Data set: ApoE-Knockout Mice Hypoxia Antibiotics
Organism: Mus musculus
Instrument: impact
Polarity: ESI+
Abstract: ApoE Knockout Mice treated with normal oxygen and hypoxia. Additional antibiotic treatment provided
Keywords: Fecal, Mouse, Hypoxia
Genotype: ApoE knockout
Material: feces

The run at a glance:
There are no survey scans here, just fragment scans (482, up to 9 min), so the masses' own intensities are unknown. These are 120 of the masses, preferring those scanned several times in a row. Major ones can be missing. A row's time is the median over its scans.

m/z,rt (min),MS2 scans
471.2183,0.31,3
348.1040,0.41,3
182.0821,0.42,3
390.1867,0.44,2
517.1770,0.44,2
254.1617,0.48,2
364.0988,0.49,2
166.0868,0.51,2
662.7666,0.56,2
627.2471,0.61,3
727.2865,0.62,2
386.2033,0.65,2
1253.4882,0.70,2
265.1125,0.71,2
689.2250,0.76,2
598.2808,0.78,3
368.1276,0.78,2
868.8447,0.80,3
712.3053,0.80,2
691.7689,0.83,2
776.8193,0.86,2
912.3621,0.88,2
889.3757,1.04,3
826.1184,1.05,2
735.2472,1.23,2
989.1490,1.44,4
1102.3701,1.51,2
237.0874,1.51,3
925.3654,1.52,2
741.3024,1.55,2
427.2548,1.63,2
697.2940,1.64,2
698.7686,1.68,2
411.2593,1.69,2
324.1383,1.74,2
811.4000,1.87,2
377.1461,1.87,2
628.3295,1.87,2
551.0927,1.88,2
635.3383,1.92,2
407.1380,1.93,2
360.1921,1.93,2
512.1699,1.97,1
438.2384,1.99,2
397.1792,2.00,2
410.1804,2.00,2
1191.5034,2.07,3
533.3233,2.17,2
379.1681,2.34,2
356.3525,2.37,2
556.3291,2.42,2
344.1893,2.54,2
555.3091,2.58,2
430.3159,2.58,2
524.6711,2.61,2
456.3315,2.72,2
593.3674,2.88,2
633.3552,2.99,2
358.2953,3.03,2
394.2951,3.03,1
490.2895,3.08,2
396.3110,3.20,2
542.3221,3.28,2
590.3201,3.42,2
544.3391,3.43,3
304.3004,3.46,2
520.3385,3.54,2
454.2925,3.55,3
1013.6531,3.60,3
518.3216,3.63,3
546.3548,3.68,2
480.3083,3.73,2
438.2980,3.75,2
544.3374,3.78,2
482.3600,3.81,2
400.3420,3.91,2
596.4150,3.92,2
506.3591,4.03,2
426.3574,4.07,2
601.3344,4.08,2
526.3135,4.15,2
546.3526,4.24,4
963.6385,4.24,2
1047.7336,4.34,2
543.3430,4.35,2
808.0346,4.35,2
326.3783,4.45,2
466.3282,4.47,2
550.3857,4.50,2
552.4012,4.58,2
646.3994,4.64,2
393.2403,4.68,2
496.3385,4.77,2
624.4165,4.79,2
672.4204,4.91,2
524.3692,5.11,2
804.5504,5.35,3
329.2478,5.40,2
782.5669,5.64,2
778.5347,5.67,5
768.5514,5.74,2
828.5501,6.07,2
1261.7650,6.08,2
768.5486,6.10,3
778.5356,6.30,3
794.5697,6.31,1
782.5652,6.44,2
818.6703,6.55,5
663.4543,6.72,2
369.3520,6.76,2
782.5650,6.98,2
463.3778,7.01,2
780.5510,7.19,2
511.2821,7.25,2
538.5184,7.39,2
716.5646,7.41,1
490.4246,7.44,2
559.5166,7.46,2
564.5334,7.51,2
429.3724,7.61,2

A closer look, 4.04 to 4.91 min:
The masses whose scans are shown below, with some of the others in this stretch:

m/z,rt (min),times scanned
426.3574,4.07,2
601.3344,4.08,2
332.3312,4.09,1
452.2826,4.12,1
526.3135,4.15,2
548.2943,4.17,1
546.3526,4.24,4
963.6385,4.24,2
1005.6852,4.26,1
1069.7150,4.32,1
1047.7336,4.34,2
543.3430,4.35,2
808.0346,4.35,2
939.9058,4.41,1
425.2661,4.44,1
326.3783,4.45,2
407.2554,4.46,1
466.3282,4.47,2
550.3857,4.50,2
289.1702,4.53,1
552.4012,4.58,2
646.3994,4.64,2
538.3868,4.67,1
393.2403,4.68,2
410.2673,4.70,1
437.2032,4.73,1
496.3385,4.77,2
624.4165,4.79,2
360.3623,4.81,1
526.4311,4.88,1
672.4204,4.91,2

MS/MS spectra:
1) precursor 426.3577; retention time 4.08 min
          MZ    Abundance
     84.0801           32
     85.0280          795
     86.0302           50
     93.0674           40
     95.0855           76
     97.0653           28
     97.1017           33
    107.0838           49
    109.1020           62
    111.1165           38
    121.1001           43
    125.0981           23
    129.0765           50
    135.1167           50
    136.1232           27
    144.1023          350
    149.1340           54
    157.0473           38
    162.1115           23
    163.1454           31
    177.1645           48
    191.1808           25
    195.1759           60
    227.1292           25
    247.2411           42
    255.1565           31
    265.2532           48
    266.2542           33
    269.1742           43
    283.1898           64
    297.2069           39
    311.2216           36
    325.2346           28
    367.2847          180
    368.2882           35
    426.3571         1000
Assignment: acylcarnitine; CAR 18:1; C25H47NO4; [M+H]+. Double-bond position and branching are not determined.
Fragment ions:
- m/z 84.0801 C5H10N+
- m/z 85.0280 C4H5O2+
- m/z 95.0855 C7H11+
- m/z 97.1017 C7H13+
- m/z 109.1020 C8H13+
- m/z 111.1165 C8H15+
- m/z 121.1001 C9H13+
- m/z 135.1167 C10H15+
- m/z 144.1023 C7H14NO2+
- m/z 149.1340 C11H17+
- m/z 177.1645 C13H21+
- m/z 195.1759 C13H23O+
- m/z 247.2411 C18H31+
- m/z 265.2532 C18H33O+
- m/z 269.1742 C15H25O4+
- m/z 283.1898 C16H27O4+
- m/z 297.2069 C17H29O4+
- m/z 311.2216 C18H31O4+
- m/z 367.2847 C22H39O4+
- m/z 426.3571 C25H48NO4+ precursor

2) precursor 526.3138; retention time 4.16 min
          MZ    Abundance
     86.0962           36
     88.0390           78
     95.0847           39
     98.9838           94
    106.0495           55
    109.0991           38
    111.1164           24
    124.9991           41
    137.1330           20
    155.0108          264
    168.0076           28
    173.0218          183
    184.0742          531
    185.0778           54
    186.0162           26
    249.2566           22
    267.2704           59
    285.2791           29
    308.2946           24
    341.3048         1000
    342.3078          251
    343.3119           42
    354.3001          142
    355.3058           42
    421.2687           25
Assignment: A weak lead: LPS 18:0, C24H48NO9P, [M+H]+. Estimated probability 0.56.
Fragment ions:
- m/z 88.0390 C3H6NO2+
- m/z 98.9838 H4O4P+
- m/z 106.0495 C3H8NO3+
- m/z 124.9991 C2H6O4P+
- m/z 155.0108 C3H8O5P+
- m/z 267.2704 C18H35O+
- m/z 341.3048 C21H41O3+
- m/z 354.3001 C21H40NO3+

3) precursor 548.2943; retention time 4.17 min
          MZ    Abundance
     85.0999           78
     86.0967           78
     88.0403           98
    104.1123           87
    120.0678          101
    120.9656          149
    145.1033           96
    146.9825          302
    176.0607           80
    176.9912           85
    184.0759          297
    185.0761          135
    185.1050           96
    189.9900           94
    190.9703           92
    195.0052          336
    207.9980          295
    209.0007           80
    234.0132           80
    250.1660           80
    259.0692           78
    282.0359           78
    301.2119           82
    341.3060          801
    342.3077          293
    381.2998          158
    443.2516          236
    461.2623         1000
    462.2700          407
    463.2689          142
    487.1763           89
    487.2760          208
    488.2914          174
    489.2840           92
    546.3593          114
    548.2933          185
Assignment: Comes out with scan 2, and together they fit one molecule, C24H48NO9P, as [M+H]+ there and [M+Na]+ here. A weak lead: LPS 18:0, C24H48NO9P, [M+Na]+. Estimated probability 0.56.
Fragment ions:
- m/z 85.0999 C6H13+
- m/z 86.0967 C5H12N+
- m/z 88.0403 C3H6NO2+
- m/z 176.9912 C3H7NaO5P+
- m/z 184.0759 C12H10NO+
- m/z 189.9900 C5H5NO5P+
- m/z 190.9703 C3H5NaO6P+
- m/z 207.9980 C3H8NNaO6P+
- m/z 234.0132 C5H10NNaO6P+
- m/z 250.1660 C11H24NO5+
- m/z 341.3060 C21H41O3+
- m/z 487.2760 C23H45NaO7P+
- m/z 548.2933 C24H48NNaO9P+ precursor

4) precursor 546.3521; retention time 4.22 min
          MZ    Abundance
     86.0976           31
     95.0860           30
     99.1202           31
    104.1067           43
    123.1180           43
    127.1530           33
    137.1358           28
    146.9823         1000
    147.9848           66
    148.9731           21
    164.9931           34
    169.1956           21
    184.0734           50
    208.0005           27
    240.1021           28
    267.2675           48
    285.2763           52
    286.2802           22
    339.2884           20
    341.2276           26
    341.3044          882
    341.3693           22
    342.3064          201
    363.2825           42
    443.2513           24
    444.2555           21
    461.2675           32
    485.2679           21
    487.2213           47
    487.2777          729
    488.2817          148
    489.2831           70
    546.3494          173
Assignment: Probably LPC 18:0, C26H54NO7P, as [M+Na]+. Estimated probability 0.76.
Fragment ions:
- m/z 104.1067 C5H14NO+
- m/z 123.1180 C9H15+
- m/z 146.9823 C2H5NaO4P+
- m/z 267.2675 C18H35O+
- m/z 285.2763 C18H37O2+
- m/z 341.3044 C21H41O3+
- m/z 487.2777 C23H45NaO7P+
- m/z 546.3494 C26H54NNaO7P+ precursor

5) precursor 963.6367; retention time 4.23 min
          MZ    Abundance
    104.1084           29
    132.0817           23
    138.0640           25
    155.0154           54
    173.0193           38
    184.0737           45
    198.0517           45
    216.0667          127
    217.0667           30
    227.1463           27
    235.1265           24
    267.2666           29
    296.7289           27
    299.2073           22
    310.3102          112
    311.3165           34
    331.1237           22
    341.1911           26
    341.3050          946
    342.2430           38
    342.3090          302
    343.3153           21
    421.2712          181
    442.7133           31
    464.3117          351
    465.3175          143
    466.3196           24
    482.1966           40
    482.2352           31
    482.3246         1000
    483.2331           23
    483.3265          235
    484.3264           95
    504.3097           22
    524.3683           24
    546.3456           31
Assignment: Composition C46H97N2O14P2+; not identified further. Estimated probability 0.95. Class: Glycerophospholipids.
Fragment ions:
- m/z 198.0517 C5H13NO5P+
- m/z 216.0667 C12H10NO3+
- m/z 310.3102 C20H40NO+

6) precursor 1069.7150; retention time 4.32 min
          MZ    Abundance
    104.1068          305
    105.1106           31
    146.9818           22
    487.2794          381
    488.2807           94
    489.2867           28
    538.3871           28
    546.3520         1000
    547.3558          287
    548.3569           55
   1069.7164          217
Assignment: Composition C52H108N2NaO14P2+; not identified further. Some main peaks are unassigned, so the spectrum may be mixed.

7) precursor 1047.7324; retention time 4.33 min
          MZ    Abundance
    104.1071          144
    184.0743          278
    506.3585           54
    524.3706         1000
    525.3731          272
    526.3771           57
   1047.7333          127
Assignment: Composition C52H109N2O14P2+; not identified further. Some main peaks are unassigned, so the spectrum may be mixed.

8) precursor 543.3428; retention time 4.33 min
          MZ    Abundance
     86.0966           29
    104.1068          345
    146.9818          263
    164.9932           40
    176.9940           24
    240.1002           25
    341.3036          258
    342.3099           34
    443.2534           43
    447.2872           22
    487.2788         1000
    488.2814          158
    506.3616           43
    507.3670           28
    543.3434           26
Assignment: A weak lead: LPS 18:0, C24H48NO9P, [M+NH4]+. Another ion of the same compound would help confirm this. Estimated probability 0.51.
Fragment ions:
- m/z 104.1068 C5H14NO+
- m/z 341.3036 C21H41O3+
- m/z 487.2788 C20H44N2O9P+
- m/z 543.3434 C24H52N2O9P+ precursor

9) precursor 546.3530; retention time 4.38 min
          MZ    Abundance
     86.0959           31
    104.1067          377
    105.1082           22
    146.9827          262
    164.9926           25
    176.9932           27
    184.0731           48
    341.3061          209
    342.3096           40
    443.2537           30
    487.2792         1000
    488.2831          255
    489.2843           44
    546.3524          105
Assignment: LPC 18:0, C26H54NO7P, [M+Na]+ (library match).
Fragment ions:
- m/z 86.0959 C5H12N+
- m/z 104.1067 C5H14NO+
- m/z 341.3061 C21H41O3+
- m/z 487.2792 C23H45NaO7P+
- m/z 546.3524 C26H54NNaO7P+ precursor

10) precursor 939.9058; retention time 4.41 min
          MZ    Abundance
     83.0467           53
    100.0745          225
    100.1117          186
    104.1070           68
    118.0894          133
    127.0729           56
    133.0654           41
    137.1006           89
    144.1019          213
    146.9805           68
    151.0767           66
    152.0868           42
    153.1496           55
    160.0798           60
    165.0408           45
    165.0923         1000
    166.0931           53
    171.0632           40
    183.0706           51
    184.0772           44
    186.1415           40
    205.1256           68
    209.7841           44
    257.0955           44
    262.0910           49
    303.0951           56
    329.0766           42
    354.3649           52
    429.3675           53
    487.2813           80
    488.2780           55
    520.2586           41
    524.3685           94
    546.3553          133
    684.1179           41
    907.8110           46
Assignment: Low-mass fragments fit 104.1070 C5H14NO+, 100.1117 C6H14N+. No formula scored well. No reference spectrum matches.

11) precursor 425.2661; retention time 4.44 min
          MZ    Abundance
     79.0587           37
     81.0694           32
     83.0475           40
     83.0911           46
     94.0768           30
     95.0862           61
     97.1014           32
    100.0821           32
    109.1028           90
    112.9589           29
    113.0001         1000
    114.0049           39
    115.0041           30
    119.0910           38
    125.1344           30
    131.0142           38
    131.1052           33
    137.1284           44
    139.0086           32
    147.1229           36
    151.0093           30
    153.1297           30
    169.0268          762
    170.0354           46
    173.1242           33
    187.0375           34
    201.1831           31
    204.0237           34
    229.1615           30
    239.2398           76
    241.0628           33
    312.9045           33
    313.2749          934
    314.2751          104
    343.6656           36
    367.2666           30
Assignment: [M+H]+ of C20H41O7P; a weak lead is CCCCCCCCCCCCCCCC(=O)OCC(O)COP(=O)(O)OC or something close to it. Estimated probability 0.59. Class: Glycerophospholipids.
Fragment ions:
- m/z 83.0475 C5H7O+
- m/z 95.0862 C7H11+
- m/z 109.1028 C8H13+
- m/z 113.0001 CH6O4P+
- m/z 313.2749 C19H37O3+

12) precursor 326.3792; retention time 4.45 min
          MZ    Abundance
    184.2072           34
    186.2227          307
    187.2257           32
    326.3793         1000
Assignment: Didecyl-dimethylammonium, CCCCCCCCCC[N+](C)(C)CCCCCCCCCC or a close isomer (C22H48N, [M]+). Estimated probability 0.95. Class: Organonitrogen compounds.
Ranked candidates for C22H48N [M]+:
- 0.48 Didecyl-dimethylammonium, CCCCCCCCCC[N+](C)(C)CCCCCCCCCC
- 0.52 other
Fragment ions:
- m/z 184.2072 C12H26N+
- m/z 186.2227 C12H28N+
- m/z 326.3793 C22H48N+ precursor

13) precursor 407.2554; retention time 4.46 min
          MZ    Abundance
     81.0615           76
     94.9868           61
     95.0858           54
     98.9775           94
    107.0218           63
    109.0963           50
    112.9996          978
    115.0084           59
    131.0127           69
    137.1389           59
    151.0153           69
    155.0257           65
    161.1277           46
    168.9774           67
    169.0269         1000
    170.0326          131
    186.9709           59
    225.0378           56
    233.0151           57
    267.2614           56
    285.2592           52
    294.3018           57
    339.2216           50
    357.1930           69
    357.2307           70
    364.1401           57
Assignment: Ion C20H40O6P+, likely [M+H]+ of C20H39O6P; structure open. This scan alone may not settle the call. Estimated probability 0.76.
Ranked candidates:
- 0.11 CCCCCCCCCCCCCCCC(=O)OCC1COP(=O)(OC)O1 as [M+H]+ (in silico)
- 0.06 CCCCCCCCCCCCCCCC(=O)OCC(O)COP(=O)(O)OC as [M+H-H2O]+
- 0.83 other
Fragment ions:
- m/z 95.0858 C7H11+
- m/z 112.9996 CH6O4P+
- m/z 151.0153 C4H8O4P+

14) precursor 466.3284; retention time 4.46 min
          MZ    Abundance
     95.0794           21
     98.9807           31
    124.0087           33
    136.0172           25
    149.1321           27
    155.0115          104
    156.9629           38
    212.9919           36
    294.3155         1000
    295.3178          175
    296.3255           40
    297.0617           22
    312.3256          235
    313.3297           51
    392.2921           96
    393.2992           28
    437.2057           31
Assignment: Ion C23H49NO6P+, likely [M+H]+ of C23H48NO6P; structure open. Estimated probability 0.95. Class: Glycerophospholipids.
Ranked candidates for C23H48NO6P [M+H]+:
- 0.09 CCCCCCCCC=CCCCCCCCCNCCOP(=O)(O)OCC(O)CO (in silico)
- 0.91 other
Fragment ions:
- m/z 294.3155 C20H40N+
- m/z 312.3256 C20H42NO+
- m/z 392.2921 C20H43NO4P+

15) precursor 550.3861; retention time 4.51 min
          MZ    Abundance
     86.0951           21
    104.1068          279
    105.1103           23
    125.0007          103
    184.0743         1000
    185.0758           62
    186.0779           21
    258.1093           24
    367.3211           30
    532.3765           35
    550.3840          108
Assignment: [M+H]+ of LPC 20:1, C28H56NO7P (rule-based lipid annotation).
Fragment ions:
- m/z 104.1068 C5H14NO+
- m/z 125.0007 C2H6O4P+
- m/z 550.3840 C28H57NO7P+ precursor

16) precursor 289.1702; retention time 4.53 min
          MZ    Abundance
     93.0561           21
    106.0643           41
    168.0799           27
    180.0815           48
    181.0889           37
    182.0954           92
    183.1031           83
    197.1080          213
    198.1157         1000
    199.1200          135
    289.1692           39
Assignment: Tentatively DTPD, Cc1ccccc1Nc1ccc(Nc2ccccc2C)cc1 (C20H20N2, [M+H]+). Estimated probability 0.68. Class: Benzene and substituted derivatives.
Ranked candidates for C20H20N2 [M+H]+:
- 0.68 DTPD, Cc1ccccc1Nc1ccc(Nc2ccccc2C)cc1
- 0.08 1-N,4-N-bis(4-methylphenyl)benzene-1,4-diamine, Cc1ccc(Nc2ccc(Nc3ccc(C)cc3)cc2)cc1
- 0.03 1-N,4-N-bis(3-methylphenyl)benzene-1,4-diamine, Cc1cccc(Nc2ccc(Nc3cccc(C)c3)cc2)c1
- 0.21 other
Fragment ions:
- m/z 106.0643 C7H8N+
- m/z 180.0815 C13H10N+
- m/z 182.0954 C13H12N+
- m/z 197.1080 C13H13N2+
- m/z 289.1692 C20H21N2+ precursor

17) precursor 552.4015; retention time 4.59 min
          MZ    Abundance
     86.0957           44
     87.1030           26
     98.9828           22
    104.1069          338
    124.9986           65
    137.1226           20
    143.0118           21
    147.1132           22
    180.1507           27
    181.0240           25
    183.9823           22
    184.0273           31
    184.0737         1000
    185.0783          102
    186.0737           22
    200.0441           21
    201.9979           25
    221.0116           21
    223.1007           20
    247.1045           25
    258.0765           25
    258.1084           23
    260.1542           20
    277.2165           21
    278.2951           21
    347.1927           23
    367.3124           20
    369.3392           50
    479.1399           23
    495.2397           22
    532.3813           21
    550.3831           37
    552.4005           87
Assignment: Lipid: LPC 20:0 (C28H58NO7P, [M+H]+).
Fragment ions:
- m/z 86.0957 C5H12N+
- m/z 104.1069 C5H14NO+
- m/z 124.9986 C2H6O4P+
- m/z 552.4005 C28H59NO7P+ precursor

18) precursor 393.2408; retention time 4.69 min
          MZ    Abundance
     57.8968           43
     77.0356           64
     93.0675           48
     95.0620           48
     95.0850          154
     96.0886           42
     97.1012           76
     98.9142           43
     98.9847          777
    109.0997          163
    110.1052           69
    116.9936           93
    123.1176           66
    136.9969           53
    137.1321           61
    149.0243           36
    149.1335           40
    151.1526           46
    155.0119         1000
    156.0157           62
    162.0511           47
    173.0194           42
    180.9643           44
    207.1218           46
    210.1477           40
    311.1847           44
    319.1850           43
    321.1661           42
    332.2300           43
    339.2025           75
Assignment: Composition C19H38O6P+; not identified further. Estimated probability 0.93.
Fragment ions:
- m/z 95.0850 C7H11+
- m/z 97.1012 C7H13+
- m/z 98.9847 H4O4P+
- m/z 109.0997 C8H13+
- m/z 123.1176 C9H15+
- m/z 137.1321 C10H17+
- m/z 149.1335 C11H17+
- m/z 173.0194 C3H10O6P+

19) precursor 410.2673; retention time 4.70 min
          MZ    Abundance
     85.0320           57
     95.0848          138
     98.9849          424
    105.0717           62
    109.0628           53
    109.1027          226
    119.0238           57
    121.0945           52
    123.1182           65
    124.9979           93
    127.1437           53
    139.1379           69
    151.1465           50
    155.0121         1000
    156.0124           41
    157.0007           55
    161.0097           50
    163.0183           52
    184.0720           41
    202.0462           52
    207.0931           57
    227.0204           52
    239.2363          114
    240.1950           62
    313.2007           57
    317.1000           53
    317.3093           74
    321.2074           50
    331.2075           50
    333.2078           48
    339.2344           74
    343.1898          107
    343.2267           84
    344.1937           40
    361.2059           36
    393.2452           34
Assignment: Tentative composition C19H41NO6P+.

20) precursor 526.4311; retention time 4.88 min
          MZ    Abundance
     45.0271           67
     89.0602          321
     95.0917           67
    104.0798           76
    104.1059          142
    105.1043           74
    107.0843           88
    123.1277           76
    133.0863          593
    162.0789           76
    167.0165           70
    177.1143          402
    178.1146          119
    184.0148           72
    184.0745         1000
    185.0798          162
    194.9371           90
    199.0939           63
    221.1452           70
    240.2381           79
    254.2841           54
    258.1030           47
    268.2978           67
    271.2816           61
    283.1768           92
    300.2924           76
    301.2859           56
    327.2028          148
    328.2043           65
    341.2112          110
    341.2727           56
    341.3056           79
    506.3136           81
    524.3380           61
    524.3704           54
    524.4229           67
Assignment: Low-mass fragments fit 104.1059 C5H14NO+, 89.0602 C4H9O2+. Possible markers: 89.0602 (polyethylene glycol unit). No formula scored well. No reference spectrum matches.

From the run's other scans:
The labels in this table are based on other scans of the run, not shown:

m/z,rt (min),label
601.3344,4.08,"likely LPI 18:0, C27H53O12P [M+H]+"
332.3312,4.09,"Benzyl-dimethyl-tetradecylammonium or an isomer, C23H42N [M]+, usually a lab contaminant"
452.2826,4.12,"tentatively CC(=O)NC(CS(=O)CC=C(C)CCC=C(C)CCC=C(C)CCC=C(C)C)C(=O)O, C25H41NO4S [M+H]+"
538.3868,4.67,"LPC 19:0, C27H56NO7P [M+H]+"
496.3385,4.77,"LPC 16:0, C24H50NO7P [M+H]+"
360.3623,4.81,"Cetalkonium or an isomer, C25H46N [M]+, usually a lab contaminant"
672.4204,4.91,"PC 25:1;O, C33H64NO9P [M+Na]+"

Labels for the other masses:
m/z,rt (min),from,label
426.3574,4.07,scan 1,"CAR 18:1, C25H47NO4 [M+H]+"
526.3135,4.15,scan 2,"tentatively LPS 18:0, C24H48NO9P [M+H]+"
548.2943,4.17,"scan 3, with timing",probably [M+Na]+ of the molecule that gives 526.3135 (tentatively LPS 18:0)
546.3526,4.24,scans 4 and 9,"likely LPC 18:0, C26H54NO7P [M+Na]+"
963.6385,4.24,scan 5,C46H97N2O14P2+
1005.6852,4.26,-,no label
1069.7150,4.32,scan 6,probably C52H108N2NaO14P2+ (the spectrum may be mixed)
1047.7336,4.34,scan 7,probably C52H109N2O14P2+ (the spectrum may be mixed)
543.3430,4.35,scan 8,"tentatively LPS 18:0, C24H48NO9P [M+NH4]+"
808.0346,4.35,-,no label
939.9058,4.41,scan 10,no label
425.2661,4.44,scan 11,"tentatively CCCCCCCCCCCCCCCC(=O)OCC(O)COP(=O)(O)OC or an isomer, C20H41O7P [M+H]+"
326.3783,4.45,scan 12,"Didecyl-dimethylammonium or an isomer, C22H48N [M]+, usually a lab contaminant"
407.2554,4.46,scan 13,probably C20H39O6P [M+H]+
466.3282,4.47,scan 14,probably C23H48NO6P [M+H]+
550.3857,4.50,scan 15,"LPC 20:1, C28H56NO7P [M+H]+"
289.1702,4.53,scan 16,"tentatively DTPD, C20H20N2 [M+H]+, usually a lab contaminant"
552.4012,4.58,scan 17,"LPC 20:0, C28H58NO7P [M+H]+"
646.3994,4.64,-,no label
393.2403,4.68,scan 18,C19H38O6P+
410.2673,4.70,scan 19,tentatively C19H41NO6P+
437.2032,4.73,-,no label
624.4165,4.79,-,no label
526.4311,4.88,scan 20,no label

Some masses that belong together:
- At 4.15 min, 2 masses probably come from one molecule, tentatively LPS 18:0 (C24H48NO9P): 526.3135 [M+H]+ and 548.2943 [M+Na]+.